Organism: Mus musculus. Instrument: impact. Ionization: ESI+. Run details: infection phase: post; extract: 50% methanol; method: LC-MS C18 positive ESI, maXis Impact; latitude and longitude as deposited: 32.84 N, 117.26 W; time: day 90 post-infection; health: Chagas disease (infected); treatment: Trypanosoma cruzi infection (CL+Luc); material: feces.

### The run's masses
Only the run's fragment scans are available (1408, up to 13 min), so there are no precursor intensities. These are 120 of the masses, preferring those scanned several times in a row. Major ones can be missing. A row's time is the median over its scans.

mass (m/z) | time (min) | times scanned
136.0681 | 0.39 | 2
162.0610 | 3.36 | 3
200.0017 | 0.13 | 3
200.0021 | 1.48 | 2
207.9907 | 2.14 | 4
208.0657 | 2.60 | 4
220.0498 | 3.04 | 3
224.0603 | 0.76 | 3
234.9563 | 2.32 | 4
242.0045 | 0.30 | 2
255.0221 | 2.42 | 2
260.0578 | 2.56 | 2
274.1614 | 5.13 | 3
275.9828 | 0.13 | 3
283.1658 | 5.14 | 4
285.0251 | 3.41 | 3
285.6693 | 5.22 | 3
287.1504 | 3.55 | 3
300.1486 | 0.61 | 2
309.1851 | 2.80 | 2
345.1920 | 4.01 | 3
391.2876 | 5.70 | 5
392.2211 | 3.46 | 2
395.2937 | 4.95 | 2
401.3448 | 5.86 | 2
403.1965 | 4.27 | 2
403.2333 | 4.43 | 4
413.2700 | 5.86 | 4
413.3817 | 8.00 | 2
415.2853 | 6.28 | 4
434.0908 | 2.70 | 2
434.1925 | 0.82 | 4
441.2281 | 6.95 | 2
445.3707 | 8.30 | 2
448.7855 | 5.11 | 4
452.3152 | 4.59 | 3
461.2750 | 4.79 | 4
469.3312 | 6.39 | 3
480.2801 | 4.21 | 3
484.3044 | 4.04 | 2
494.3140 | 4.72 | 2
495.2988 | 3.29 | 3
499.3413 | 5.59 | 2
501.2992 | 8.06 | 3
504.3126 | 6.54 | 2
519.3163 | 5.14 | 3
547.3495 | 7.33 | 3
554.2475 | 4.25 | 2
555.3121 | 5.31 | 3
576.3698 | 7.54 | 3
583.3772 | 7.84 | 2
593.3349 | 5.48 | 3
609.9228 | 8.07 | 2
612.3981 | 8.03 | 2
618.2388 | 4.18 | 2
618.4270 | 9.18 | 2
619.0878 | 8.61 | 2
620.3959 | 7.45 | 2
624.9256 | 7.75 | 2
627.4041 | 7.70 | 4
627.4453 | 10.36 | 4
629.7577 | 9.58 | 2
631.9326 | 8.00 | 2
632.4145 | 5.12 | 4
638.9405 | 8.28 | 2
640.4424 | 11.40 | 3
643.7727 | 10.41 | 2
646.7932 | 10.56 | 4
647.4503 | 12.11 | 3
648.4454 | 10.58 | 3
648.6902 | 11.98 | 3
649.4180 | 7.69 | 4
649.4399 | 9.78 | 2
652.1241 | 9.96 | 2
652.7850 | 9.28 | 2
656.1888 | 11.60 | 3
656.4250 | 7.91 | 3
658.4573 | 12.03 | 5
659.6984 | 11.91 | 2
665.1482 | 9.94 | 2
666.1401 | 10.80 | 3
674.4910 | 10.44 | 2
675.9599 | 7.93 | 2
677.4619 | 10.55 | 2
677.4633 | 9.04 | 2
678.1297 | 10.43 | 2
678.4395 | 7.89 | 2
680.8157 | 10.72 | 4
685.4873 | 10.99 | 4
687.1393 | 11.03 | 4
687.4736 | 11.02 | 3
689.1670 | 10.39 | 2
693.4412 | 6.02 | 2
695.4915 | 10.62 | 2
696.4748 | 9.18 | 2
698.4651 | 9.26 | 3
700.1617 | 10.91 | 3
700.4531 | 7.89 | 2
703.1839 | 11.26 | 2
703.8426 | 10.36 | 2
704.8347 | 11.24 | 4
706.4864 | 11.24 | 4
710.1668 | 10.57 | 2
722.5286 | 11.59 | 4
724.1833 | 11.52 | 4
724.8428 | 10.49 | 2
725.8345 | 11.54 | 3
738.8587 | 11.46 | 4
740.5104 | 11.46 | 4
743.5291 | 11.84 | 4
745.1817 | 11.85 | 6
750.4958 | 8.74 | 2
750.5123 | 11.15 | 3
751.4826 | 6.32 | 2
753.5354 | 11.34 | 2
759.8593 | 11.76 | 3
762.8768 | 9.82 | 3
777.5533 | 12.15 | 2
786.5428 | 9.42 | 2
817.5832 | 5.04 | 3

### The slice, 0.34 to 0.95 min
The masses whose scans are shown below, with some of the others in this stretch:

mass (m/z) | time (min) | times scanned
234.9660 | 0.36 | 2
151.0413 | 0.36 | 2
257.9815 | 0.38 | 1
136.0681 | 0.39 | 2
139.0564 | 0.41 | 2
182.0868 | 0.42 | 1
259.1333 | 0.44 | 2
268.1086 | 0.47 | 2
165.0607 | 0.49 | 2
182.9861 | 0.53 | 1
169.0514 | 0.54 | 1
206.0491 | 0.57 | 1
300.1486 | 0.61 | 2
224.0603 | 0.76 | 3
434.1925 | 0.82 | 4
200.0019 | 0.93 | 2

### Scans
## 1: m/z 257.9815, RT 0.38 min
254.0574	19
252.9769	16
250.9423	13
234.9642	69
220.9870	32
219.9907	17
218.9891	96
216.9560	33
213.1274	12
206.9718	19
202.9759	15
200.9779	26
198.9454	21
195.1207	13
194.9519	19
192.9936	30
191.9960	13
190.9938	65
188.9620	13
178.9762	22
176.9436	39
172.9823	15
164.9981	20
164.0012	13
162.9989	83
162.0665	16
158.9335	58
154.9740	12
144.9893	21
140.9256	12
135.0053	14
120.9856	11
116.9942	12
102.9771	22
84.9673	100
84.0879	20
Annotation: Reads as inorganic or metal-containing ion.

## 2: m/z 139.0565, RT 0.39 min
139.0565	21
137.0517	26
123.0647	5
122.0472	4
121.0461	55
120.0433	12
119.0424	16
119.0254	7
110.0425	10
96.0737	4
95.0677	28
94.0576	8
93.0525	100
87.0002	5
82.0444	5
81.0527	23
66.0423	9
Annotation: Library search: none. No confident formula. Mass differences fit H2O to 121.0461, CO2 to 95.0677.

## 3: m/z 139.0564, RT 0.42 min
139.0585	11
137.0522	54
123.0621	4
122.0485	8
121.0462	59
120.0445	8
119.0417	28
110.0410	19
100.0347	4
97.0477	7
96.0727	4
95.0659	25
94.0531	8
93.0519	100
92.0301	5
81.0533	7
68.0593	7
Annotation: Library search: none. No confident formula. Mass differences fit H2O to 121.0462, CO2 to 95.0659, CH2O2 to 93.0519.

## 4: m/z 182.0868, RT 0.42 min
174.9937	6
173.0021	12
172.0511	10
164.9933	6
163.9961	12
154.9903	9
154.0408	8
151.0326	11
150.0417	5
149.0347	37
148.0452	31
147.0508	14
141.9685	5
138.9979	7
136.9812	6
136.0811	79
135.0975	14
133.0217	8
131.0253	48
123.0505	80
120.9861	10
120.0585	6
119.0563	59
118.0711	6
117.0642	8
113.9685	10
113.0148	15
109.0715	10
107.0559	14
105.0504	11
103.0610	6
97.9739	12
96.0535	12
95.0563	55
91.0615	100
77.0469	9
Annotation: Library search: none. No confident formula. Mass differences fit H2O + NH3 to 147.0508, CH2O2 to 136.0811.

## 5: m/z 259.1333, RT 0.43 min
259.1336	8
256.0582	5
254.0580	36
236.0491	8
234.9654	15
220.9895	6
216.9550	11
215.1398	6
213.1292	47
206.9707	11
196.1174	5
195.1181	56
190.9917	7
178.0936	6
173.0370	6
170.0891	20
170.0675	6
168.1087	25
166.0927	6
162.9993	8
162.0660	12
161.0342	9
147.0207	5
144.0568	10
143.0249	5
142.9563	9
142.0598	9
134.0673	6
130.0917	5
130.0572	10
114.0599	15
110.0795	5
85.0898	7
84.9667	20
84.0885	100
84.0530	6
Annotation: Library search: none. No confident formula. Mass differences fit CH2O2 to 213.1292, CH2O2 + H2O to 195.1181.

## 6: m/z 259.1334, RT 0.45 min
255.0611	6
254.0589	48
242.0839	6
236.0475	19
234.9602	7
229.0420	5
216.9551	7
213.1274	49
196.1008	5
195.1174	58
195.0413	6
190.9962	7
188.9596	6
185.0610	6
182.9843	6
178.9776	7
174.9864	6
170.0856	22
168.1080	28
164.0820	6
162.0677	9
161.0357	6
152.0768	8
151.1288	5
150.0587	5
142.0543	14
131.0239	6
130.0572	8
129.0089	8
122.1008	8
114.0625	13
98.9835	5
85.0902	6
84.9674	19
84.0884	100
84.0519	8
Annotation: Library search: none. No confident formula. Mass differences fit CH2O2 to 213.1274, CH2O2 + H2O to 195.1174.

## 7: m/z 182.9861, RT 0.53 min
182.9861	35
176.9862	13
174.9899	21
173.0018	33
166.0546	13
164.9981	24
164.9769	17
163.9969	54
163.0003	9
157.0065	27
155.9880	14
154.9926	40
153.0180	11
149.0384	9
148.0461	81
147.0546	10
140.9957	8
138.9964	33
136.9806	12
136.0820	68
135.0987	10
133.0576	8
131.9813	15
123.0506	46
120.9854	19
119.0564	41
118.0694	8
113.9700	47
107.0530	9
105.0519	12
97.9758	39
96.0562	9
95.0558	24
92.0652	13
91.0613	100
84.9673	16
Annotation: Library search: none. No confident formula. Mass differences fit CO2 to 138.9964, CH2O2 to 136.9806.

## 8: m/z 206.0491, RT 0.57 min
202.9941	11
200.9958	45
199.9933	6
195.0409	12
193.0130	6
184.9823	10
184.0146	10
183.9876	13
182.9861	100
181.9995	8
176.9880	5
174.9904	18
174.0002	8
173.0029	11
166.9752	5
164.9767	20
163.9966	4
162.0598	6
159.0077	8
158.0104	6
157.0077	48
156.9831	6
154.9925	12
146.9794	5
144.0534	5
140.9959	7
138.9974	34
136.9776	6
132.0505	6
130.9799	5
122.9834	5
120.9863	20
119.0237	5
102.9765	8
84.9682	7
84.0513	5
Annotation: Tentative composition C7H12NO4S+. A better scan would help confirm this. Some main peaks are unassigned, so the spectrum may be mixed.

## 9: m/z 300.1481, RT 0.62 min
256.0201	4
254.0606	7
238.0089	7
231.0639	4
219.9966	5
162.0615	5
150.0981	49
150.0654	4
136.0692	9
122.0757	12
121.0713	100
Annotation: Tentative composition C14H22NO6+. A better scan would help confirm this.

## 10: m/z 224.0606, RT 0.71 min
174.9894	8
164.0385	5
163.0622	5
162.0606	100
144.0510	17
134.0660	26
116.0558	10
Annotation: Tentative composition C7H14NO5S+. This ion alone may not settle the call.
Annotated peaks:
162.0606 C6H12NO2S+ (loss of CH2O3)
164.0385 C5H10NO3S+ (loss of C2H4O2)

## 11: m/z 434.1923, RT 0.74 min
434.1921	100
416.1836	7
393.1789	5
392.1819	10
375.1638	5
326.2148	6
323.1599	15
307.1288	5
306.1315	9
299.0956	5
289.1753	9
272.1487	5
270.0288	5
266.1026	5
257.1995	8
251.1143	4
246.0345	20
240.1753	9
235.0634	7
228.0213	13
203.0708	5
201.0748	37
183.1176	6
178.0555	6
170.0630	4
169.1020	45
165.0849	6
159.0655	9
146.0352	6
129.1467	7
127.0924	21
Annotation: C17H32N5O4S2+; most likely C17H31N5O4S2 as [M+H]+. No structure assigned. A better scan would help confirm this.
Annotated peaks:
146.0352 C7H4N3O+
159.0655 C7H11O4+
169.1020 C13H13+
178.0555 C6H12NO3S+
183.1176 C14H15+
201.0748 C13H13S+
203.0708 C12H11O3+
257.1995 C12H25N4O2+ (loss of C5H7NO2S2)
323.1599 C12H27N4O2S2+ (loss of C5H5NO2)
392.1819 C15H30N5O3S2+ (loss of C2H2O)
416.1836 C17H30N5O3S2+ (loss of H2O)
434.1921 C17H32N5O4S2+ precursor

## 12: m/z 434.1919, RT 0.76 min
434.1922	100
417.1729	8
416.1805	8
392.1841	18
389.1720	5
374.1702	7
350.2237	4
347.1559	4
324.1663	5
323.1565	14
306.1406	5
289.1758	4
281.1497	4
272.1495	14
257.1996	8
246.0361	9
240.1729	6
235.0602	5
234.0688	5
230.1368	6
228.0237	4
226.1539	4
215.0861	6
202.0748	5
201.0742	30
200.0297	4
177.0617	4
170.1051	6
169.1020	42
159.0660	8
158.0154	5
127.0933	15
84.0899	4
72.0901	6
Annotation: C17H32N5O4S2+; most likely C17H31N5O4S2 as [M+H]+. No structure assigned. A better scan would help confirm this.
Annotated peaks:
169.1020 C13H13+
201.0742 C13H13S+
226.1539 C6H20N5O4+
240.1729 C12H22N3O2+ (loss of C5H10N2O2S2)
257.1996 C12H25N4O2+ (loss of C5H7NO2S2)
306.1406 C14H20N5OS+
374.1702 C15H28N5O2S2+ (loss of C2H4O2)
389.1720 C16H29N4O3S2+ (loss of CH3NO)
392.1841 C15H30N5O3S2+ (loss of C2H2O)
416.1805 C17H30N5O3S2+ (loss of H2O)
434.1922 C17H32N5O4S2+ precursor

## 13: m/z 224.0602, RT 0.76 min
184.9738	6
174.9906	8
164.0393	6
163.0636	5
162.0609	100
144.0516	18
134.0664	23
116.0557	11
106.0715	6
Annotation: Tentative composition C7H14NO5S+. This ion alone may not settle the call. Some main peaks are unassigned, so the spectrum may be mixed.

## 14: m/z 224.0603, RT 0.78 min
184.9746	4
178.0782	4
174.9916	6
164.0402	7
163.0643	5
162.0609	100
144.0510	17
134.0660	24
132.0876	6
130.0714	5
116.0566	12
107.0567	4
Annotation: Tentative composition C7H14NO5S+. This ion alone may not settle the call. Some main peaks are unassigned, so the spectrum may be mixed.

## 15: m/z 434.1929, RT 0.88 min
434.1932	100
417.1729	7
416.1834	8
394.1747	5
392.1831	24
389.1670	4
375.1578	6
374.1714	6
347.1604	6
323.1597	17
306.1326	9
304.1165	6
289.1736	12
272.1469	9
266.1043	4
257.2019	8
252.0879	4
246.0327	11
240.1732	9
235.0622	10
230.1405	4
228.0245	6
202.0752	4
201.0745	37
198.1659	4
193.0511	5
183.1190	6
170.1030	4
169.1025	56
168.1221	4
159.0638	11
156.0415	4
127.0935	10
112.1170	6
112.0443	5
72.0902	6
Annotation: C17H32N5O4S2+; most likely C17H31N5O4S2 as [M+H]+. No structure assigned. A better scan would help confirm this.
Annotated peaks:
156.0415 C5H6N3O3+
169.1025 C13H13+
183.1190 C14H15+
201.0745 C13H13S+
240.1732 C12H22N3O2+ (loss of C5H10N2O2S2)
266.1043 C14H20NS2+ (loss of C3H12N4O4)
289.1736 C12H25N4O2S+ (loss of C5H7NO2S)
304.1165 C12H22N3O2S2+ (loss of C5H10N2O2)
306.1326 C12H24N3O2S2+ (loss of C5H8N2O2)
323.1597 C12H27N4O2S2+ (loss of C5H5NO2)
347.1604 C14H27N4O2S2+ (loss of C3H5NO2)
374.1714 C15H28N5O2S2+ (loss of C2H4O2)
389.1670 C16H29N4O3S2+ (loss of CH3NO)
392.1831 C15H30N5O3S2+ (loss of C2H2O)
416.1834 C17H30N5O3S2+ (loss of H2O)
434.1932 C17H32N5O4S2+ precursor

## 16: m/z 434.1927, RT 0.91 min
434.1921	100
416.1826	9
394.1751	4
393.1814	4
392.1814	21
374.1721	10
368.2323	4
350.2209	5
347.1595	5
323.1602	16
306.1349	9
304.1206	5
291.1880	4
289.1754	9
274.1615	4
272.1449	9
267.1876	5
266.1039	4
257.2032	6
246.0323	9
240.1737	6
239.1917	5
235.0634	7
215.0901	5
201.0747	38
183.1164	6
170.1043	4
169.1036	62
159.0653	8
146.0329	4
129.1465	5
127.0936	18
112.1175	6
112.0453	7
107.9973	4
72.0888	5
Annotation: C17H32N5O4S2+; most likely C17H31N5O4S2 as [M+H]+. No structure assigned. A better scan would help confirm this.
Annotated peaks:
159.0653 C7H11O4+
169.1036 C13H13+
183.1164 C14H15+
201.0747 C13H13S+
215.0901 C14H15S+
266.1039 C14H20NS2+ (loss of C3H12N4O4)
267.1876 C10H27N4O2S+ (loss of C7H5NO2S)
272.1449 C12H22N3O2S+ (loss of C5H10N2O2S)
291.1880 C12H27N4O2S+ (loss of C5H5NO2S)
306.1349 C12H24N3O2S2+ (loss of C5H8N2O2)
323.1602 C12H27N4O2S2+ (loss of C5H5NO2)
347.1595 C14H27N4O2S2+ (loss of C3H5NO2)
368.2323 C17H30N5O4+ (loss of H2S2)
374.1721 C15H28N5O2S2+ (loss of C2H4O2)
392.1814 C15H30N5O3S2+ (loss of C2H2O)
416.1826 C17H30N5O3S2+ (loss of H2O)
434.1921 C17H32N5O4S2+ precursor

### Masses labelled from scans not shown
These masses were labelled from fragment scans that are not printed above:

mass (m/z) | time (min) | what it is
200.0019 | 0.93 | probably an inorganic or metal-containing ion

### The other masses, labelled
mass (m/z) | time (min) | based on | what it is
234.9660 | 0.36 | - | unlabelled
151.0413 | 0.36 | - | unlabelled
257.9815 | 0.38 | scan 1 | probably an inorganic or metal-containing ion
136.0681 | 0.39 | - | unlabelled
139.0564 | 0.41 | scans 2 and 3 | unlabelled
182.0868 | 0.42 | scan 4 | unlabelled
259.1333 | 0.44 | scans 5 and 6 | unlabelled
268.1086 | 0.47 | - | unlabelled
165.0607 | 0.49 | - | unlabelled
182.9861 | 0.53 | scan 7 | unlabelled
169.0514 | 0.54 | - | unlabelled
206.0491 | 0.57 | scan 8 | tentatively C7H12NO4S+ (the spectrum may be mixed)
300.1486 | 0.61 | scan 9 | tentatively C14H22NO6+
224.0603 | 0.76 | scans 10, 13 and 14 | tentatively C7H14NO5S+
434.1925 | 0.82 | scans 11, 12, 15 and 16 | probably C17H31N5O4S2 [M+H]+